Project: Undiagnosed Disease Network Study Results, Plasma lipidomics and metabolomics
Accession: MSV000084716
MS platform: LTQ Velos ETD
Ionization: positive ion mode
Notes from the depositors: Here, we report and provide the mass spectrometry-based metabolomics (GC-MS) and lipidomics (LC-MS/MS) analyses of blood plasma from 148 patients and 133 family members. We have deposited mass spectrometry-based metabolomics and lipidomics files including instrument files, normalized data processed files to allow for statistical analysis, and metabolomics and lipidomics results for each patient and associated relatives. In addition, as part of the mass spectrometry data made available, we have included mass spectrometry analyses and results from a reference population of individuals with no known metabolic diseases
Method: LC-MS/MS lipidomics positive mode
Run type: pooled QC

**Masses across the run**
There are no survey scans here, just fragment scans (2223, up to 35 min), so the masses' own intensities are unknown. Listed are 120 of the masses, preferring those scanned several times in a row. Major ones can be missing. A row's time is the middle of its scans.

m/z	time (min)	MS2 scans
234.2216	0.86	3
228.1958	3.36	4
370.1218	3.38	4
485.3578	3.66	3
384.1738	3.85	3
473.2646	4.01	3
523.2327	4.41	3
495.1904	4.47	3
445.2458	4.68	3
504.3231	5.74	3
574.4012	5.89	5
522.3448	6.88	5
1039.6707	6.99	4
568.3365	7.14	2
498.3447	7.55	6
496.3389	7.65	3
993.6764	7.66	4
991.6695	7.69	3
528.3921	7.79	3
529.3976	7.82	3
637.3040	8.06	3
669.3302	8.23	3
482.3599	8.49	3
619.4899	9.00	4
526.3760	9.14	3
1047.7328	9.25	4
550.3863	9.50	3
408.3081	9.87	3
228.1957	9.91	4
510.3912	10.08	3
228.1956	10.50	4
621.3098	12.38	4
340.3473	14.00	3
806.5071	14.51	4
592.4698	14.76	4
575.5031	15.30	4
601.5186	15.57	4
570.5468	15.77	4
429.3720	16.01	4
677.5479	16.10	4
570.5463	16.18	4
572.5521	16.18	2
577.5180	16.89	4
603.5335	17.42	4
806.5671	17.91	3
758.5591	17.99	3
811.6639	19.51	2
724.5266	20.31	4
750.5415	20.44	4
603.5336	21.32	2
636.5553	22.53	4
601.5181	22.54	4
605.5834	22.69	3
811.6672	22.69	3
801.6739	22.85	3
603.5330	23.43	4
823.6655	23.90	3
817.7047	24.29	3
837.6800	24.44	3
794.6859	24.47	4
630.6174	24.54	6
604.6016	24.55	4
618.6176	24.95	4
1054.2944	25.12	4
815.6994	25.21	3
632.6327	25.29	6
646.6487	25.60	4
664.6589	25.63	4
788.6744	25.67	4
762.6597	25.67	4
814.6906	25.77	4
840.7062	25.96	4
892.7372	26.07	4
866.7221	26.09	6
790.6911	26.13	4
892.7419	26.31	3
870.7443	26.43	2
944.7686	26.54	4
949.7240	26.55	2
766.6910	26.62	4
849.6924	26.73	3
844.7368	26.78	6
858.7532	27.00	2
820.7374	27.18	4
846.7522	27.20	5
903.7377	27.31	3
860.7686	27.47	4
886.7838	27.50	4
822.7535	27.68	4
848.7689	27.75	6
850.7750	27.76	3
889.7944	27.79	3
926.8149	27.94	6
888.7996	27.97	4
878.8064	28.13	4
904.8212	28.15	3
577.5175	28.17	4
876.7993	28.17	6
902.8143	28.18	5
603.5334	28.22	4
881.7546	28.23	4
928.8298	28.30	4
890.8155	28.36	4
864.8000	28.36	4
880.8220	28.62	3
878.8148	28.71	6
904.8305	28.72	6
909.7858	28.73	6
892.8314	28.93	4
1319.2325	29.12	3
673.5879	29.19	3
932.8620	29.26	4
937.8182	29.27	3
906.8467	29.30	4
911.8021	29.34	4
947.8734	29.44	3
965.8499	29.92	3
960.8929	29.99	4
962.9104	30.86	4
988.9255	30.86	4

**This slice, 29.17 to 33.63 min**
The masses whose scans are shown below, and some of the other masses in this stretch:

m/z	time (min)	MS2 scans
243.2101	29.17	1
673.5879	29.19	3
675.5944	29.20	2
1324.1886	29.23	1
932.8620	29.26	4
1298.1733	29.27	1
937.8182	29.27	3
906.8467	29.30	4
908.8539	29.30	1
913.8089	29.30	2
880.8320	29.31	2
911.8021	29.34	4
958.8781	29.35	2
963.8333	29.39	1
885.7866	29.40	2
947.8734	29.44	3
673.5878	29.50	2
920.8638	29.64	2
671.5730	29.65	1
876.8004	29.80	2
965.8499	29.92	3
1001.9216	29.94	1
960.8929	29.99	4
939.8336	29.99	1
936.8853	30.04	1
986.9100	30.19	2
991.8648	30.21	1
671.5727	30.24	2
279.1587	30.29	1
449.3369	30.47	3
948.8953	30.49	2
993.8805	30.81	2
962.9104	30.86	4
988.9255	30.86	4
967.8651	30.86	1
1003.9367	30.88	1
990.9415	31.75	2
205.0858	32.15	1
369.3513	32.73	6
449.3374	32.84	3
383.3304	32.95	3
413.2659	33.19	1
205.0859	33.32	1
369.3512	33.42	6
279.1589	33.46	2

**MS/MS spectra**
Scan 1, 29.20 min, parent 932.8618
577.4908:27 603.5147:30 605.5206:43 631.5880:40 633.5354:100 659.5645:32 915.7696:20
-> Best ion formula, uncertain: C59H114NO6+. Some main peaks are unassigned, so the spectrum may be mixed.

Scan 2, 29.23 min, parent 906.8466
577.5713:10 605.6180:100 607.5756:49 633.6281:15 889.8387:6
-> Best ion formula, uncertain: C57H112NO6+. This scan alone may not settle the call.

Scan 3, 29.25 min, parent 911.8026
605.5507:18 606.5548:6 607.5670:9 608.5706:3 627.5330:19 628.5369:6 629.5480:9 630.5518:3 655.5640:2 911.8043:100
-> Likely formula C57H108O6 ([M+Na]+, ion C57H108NaO6+). Confidence 0.87.
Fragment ions: 605.5507 C39H73O4+; 607.5670 C39H75O4+; 627.5330 C39H72NaO4+; 655.5640 C41H76NaO4+; 911.8043 C57H108NaO6+ precursor

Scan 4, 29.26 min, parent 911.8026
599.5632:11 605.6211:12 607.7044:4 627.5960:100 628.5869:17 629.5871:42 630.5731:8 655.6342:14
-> Ion formula C57H108NaO6+; adduct and structure open. This scan alone may not settle the call.

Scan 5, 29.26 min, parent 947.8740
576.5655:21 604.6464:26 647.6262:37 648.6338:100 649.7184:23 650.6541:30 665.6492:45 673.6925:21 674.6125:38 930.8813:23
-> Best ion formula, uncertain: C59H115N2O6+. This scan alone may not settle the call.

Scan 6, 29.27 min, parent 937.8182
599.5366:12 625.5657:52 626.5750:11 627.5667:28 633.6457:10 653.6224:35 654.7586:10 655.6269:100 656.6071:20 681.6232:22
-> Ion formula C59H110NaO6+; adduct and structure open. This scan alone may not settle the call.

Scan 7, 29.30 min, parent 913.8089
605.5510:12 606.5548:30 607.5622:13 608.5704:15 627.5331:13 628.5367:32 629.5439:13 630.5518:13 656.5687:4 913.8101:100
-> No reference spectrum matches. No confident formula.

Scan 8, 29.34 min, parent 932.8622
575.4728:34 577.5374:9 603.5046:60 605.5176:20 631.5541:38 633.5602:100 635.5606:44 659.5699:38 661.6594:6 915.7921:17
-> Best ion formula, uncertain: C59H114NO6+. Some main peaks are unassigned, so the spectrum may be mixed.

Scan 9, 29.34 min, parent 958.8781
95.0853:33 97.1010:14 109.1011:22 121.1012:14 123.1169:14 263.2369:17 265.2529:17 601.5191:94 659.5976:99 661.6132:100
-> Lipid: TG 58:3 (C61H112O6, [M+NH4]+).
Fragment ions: 95.0853 C7H11+; 97.1010 C7H13+; 109.1011 C8H13+; 121.1012 C9H13+; 123.1169 C9H15+; 263.2369 C18H31O+; 265.2529 C18H33O+; 601.5191 C39H69O4+; 659.5976 C43H79O4+; 661.6132 C43H81O4+

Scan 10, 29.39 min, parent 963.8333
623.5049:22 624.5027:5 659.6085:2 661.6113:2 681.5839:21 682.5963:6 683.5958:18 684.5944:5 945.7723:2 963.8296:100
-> Appears at about the same time as scan 9, and the two masses fit one molecule, C61H112O6, as [M+NH4]+ there and [M+Na]+ here. That would make the ion C61H112NaO6+.

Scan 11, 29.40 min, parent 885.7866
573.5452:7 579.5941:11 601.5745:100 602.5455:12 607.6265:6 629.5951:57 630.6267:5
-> Likely formula C55H106O6 ([M+Na]+, ion C55H106NaO6+). This scan alone may not settle the call. Confidence 0.92.
Fragment ions: 573.5452 C35H73O5+; 601.5745 C37H77O5+

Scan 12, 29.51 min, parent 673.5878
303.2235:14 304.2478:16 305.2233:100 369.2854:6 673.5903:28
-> Likely formula C45H78O2 ([M+Na]+, ion C45H78NaO2+). This scan alone may not settle the call. Confidence 0.90.

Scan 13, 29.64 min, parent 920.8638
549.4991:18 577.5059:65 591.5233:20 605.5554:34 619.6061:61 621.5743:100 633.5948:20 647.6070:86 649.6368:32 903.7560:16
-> Best ion formula, uncertain: C58H114NO6+.

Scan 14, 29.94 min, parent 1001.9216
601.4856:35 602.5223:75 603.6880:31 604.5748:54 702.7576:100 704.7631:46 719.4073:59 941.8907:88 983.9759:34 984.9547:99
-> Best ion formula, uncertain: C63H121N2O6+. This ion alone may not settle the call.

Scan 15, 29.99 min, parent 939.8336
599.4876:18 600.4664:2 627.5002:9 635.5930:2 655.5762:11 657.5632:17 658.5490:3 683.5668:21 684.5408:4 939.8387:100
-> Best ion formula, uncertain: C61H111O6+. This scan alone may not settle the call.

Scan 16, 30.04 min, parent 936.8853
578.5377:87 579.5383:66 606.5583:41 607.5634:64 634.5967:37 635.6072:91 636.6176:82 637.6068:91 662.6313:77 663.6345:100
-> Ion formula C59H116NO6+; adduct and structure open. What was isolated is the M+2 isotope of that ion.

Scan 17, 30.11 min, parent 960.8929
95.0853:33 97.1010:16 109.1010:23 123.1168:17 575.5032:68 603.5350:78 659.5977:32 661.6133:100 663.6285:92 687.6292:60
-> triacylglycerol; TG 58:2; C61H114O6; [M+NH4]+. Only the total of carbons and double bonds is known.
Fragment ions: 95.0853 C7H11+; 97.1010 C7H13+; 109.1010 C8H13+; 123.1168 C9H15+; 575.5032 C37H67O4+; 603.5350 C39H71O4+; 659.5977 C43H79O4+; 661.6133 C43H81O4+; 663.6285 C43H83O4+; 687.6292 C45H83O4+

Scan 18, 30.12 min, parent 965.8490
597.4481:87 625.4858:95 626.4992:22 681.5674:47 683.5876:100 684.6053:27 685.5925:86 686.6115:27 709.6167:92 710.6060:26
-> Appears at about the same time as scan 17, and the two masses fit one molecule, C61H114O6, as [M+NH4]+ there and [M+Na]+ here. Going by this scan only: Best ion formula, uncertain: C63H113O6+. This scan alone may not settle the call.

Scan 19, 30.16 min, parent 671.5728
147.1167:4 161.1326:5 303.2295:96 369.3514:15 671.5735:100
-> A weak lead: CE 18:2, C45H76O2, [M+Na]+. Confidence 0.58.
Fragment ions: 147.1167 C11H15+; 161.1326 C12H17+; 303.2295 C18H32NaO2+; 369.3514 C27H45+; 671.5735 C45H76NaO2+ precursor

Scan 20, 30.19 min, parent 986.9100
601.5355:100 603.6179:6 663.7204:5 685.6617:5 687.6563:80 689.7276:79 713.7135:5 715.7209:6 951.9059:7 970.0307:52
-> Best ion formula, uncertain: C63H120NO6+.

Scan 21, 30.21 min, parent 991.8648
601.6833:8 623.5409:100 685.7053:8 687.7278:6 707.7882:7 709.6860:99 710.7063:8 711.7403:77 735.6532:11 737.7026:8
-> Best ion formula, uncertain: C65H115O6+.
Fragment ions: 623.5409 C42H71O3+; 709.6860 C49H89O2+; 737.7026 C47H93O5+

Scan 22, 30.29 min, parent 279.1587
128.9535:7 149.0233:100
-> Likely formula C16H22O4 ([M+H]+, ion C16H23O4+). Confidence 0.98. Class: Benzene and substituted derivatives.
Fragment ions: 149.0233 C8H5O3+ (loss of C8H18O)

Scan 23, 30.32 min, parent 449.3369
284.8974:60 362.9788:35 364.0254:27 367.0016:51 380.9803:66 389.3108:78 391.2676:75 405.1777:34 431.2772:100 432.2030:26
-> Best ion formula, uncertain: C26H45N2O4+. This scan alone may not settle the call. Some main peaks are unassigned, so the spectrum may be mixed.

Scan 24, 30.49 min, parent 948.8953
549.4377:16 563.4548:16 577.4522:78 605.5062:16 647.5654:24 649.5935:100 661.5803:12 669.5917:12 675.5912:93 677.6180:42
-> Best ion formula, uncertain: C60H118NO6+. Some main peaks are unassigned, so the spectrum may be mixed.

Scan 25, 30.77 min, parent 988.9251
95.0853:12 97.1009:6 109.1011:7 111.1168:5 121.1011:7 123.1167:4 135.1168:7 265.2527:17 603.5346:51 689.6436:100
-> [M+NH4]+ of TG 60:2, C63H118O6 (rule-based lipid annotation).
Fragment ions: 95.0853 C7H11+; 97.1009 C7H13+; 109.1011 C8H13+; 111.1168 C8H15+; 121.1011 C9H13+; 123.1167 C9H15+; 135.1168 C10H15+; 265.2527 C18H33O+; 603.5346 C39H71O4+; 689.6436 C45H85O4+

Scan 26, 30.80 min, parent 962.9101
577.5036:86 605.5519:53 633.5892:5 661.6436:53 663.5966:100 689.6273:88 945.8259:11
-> Ion formula C61H120NO6+; adduct and structure open. This scan alone may not settle the call.

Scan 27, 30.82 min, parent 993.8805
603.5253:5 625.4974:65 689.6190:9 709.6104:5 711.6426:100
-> Appears at about the same time as scan 25, and together they fit one molecule, C63H118O6, as [M+NH4]+ there and [M+Na]+ here. That would make the ion C63H118NaO6+.

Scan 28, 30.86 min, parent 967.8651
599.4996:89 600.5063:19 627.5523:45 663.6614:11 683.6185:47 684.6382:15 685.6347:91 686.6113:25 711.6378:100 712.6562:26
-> Best ion formula, uncertain: C63H115O6+. This scan alone may not settle the call.

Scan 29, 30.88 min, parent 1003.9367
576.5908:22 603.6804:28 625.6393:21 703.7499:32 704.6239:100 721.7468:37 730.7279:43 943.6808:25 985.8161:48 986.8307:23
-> Best ion formula, uncertain: C63H123N2O6+. This ion alone may not settle the call.

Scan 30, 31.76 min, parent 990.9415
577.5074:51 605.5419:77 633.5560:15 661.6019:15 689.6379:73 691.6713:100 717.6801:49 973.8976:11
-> Ion formula C63H124NO6+; adduct and structure open.

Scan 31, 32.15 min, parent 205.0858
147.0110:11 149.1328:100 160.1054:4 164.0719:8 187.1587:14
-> Best ion formula, uncertain: C12H13O3+. This scan alone may not settle the call. Some main peaks are unassigned, so the spectrum may be mixed.

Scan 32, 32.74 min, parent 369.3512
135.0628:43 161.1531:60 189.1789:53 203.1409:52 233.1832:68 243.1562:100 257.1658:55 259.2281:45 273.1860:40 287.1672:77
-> Ion formula C27H45+; adduct and structure open. This scan alone may not settle the call. Some main peaks are unassigned, so the spectrum may be mixed.

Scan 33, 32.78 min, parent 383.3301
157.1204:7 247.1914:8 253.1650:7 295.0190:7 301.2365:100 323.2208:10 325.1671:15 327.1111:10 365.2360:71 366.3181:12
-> Best ion formula, uncertain: C27H43O+. This scan alone may not settle the call. Some main peaks are unassigned, so the spectrum may be mixed.

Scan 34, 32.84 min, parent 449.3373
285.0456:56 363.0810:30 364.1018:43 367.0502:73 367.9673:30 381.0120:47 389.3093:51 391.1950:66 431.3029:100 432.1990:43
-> Best ion formula, uncertain: C26H45N2O4+. This scan alone may not settle the call. Some main peaks are unassigned, so the spectrum may be mixed.

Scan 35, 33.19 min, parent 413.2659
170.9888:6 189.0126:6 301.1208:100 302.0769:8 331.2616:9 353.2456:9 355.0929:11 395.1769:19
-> Ion formula C24H38NaO4+; adduct and structure open. This ion alone may not settle the call.

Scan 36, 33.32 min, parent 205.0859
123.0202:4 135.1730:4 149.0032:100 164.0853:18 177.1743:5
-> Best ion formula, uncertain: C12H13O3+. This scan alone may not settle the call. Some main peaks are unassigned, so the spectrum may be mixed.

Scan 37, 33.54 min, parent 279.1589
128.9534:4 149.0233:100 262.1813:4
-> Likely formula C16H22O4 ([M+H]+, ion C16H23O4+). Confidence 0.98.
Fragment ions: 149.0233 C8H5O3+ (loss of C8H18O)

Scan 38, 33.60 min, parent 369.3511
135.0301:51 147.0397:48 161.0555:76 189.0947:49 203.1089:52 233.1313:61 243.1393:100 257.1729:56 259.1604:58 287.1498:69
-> Ion formula C27H45+; adduct and structure open. This scan alone may not settle the call. Some main peaks are unassigned, so the spectrum may be mixed.

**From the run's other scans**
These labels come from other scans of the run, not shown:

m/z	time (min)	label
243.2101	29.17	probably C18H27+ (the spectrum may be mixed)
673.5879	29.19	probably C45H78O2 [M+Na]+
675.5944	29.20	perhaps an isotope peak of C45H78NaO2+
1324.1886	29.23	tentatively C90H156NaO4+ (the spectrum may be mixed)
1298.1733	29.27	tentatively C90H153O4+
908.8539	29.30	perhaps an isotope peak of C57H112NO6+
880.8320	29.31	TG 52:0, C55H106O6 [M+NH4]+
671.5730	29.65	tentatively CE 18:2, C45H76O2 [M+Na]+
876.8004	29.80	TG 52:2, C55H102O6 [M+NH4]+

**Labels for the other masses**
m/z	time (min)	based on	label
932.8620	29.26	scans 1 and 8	tentatively C59H114NO6+ (the spectrum may be mixed)
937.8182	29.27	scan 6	probably C59H110NaO6+
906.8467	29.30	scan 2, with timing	probably [M+NH4]+ of the molecule that gives 911.8021 (C57H108O6)
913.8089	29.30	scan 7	unknown
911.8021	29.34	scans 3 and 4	probably C57H108O6 [M+Na]+
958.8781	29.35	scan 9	TG 58:3, C61H112O6 [M+NH4]+
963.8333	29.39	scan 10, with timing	probably [M+Na]+ of the molecule that gives 958.8781 (TG 58:3)
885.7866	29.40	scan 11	probably C55H106O6 [M+Na]+
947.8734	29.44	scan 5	tentatively C59H115N2O6+
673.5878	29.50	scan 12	probably C45H78O2 [M+Na]+
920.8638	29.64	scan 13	tentatively C58H114NO6+
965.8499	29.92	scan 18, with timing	tentatively C63H113O6+, though it may just be [M+Na]+ of the molecule that gives 960.8929 (TG 58:2)
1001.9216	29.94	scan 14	tentatively C63H121N2O6+
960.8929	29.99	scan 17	TG 58:2, C61H114O6 [M+NH4]+
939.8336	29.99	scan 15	tentatively C61H111O6+
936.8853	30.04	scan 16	perhaps an isotope peak of C59H116NO6+
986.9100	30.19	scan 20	tentatively C63H120NO6+
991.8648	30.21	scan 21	tentatively C65H115O6+
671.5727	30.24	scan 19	tentatively CE 18:2, C45H76O2 [M+Na]+
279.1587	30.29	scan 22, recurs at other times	probably C16H22O4 [M+H]+ (perhaps background, or a peak's tail)
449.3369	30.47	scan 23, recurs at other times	tentatively C26H45N2O4+ (the spectrum may be mixed) (perhaps background, or a peak's tail)
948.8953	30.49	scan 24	tentatively C60H118NO6+ (the spectrum may be mixed)
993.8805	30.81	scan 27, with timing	probably [M+Na]+ of the molecule that gives 988.9255 (TG 60:2)
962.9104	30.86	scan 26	probably C61H120NO6+
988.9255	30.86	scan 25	TG 60:2, C63H118O6 [M+NH4]+
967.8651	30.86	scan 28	tentatively C63H115O6+
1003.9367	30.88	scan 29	tentatively C63H123N2O6+
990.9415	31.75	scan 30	probably C63H124NO6+
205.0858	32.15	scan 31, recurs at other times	tentatively C12H13O3+ (the spectrum may be mixed) (perhaps background, or a peak's tail)
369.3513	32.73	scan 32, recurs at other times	probably C27H45+ (the spectrum may be mixed) (perhaps background, or a peak's tail)
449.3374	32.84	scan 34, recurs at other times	tentatively C26H45N2O4+ (the spectrum may be mixed) (perhaps background, or a peak's tail)
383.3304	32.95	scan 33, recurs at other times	tentatively C27H43O+ (the spectrum may be mixed) (perhaps background, or a peak's tail)
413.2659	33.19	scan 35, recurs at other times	probably C24H38NaO4+ (perhaps background, or a peak's tail)
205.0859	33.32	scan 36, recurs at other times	tentatively C12H13O3+ (the spectrum may be mixed) (perhaps background, or a peak's tail)
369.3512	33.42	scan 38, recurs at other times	probably C27H45+ (the spectrum may be mixed) (perhaps background, or a peak's tail)
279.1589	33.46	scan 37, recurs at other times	probably C16H22O4 [M+H]+ (perhaps background, or a peak's tail)

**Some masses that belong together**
- At 29.34 min, 2 masses probably come from one molecule, C57H108O6: 911.8021 [M+Na]+ and 906.8467 [M+NH4]+.
- At 29.35 min, 2 masses probably come from one molecule, TG 58:3 (C61H112O6): 958.8781 [M+NH4]+ and 963.8333 [M+Na]+.
- At 30.86 min, 2 masses probably come from one molecule, TG 60:2 (C63H118O6): 988.9255 [M+NH4]+ and 993.8805 [M+Na]+.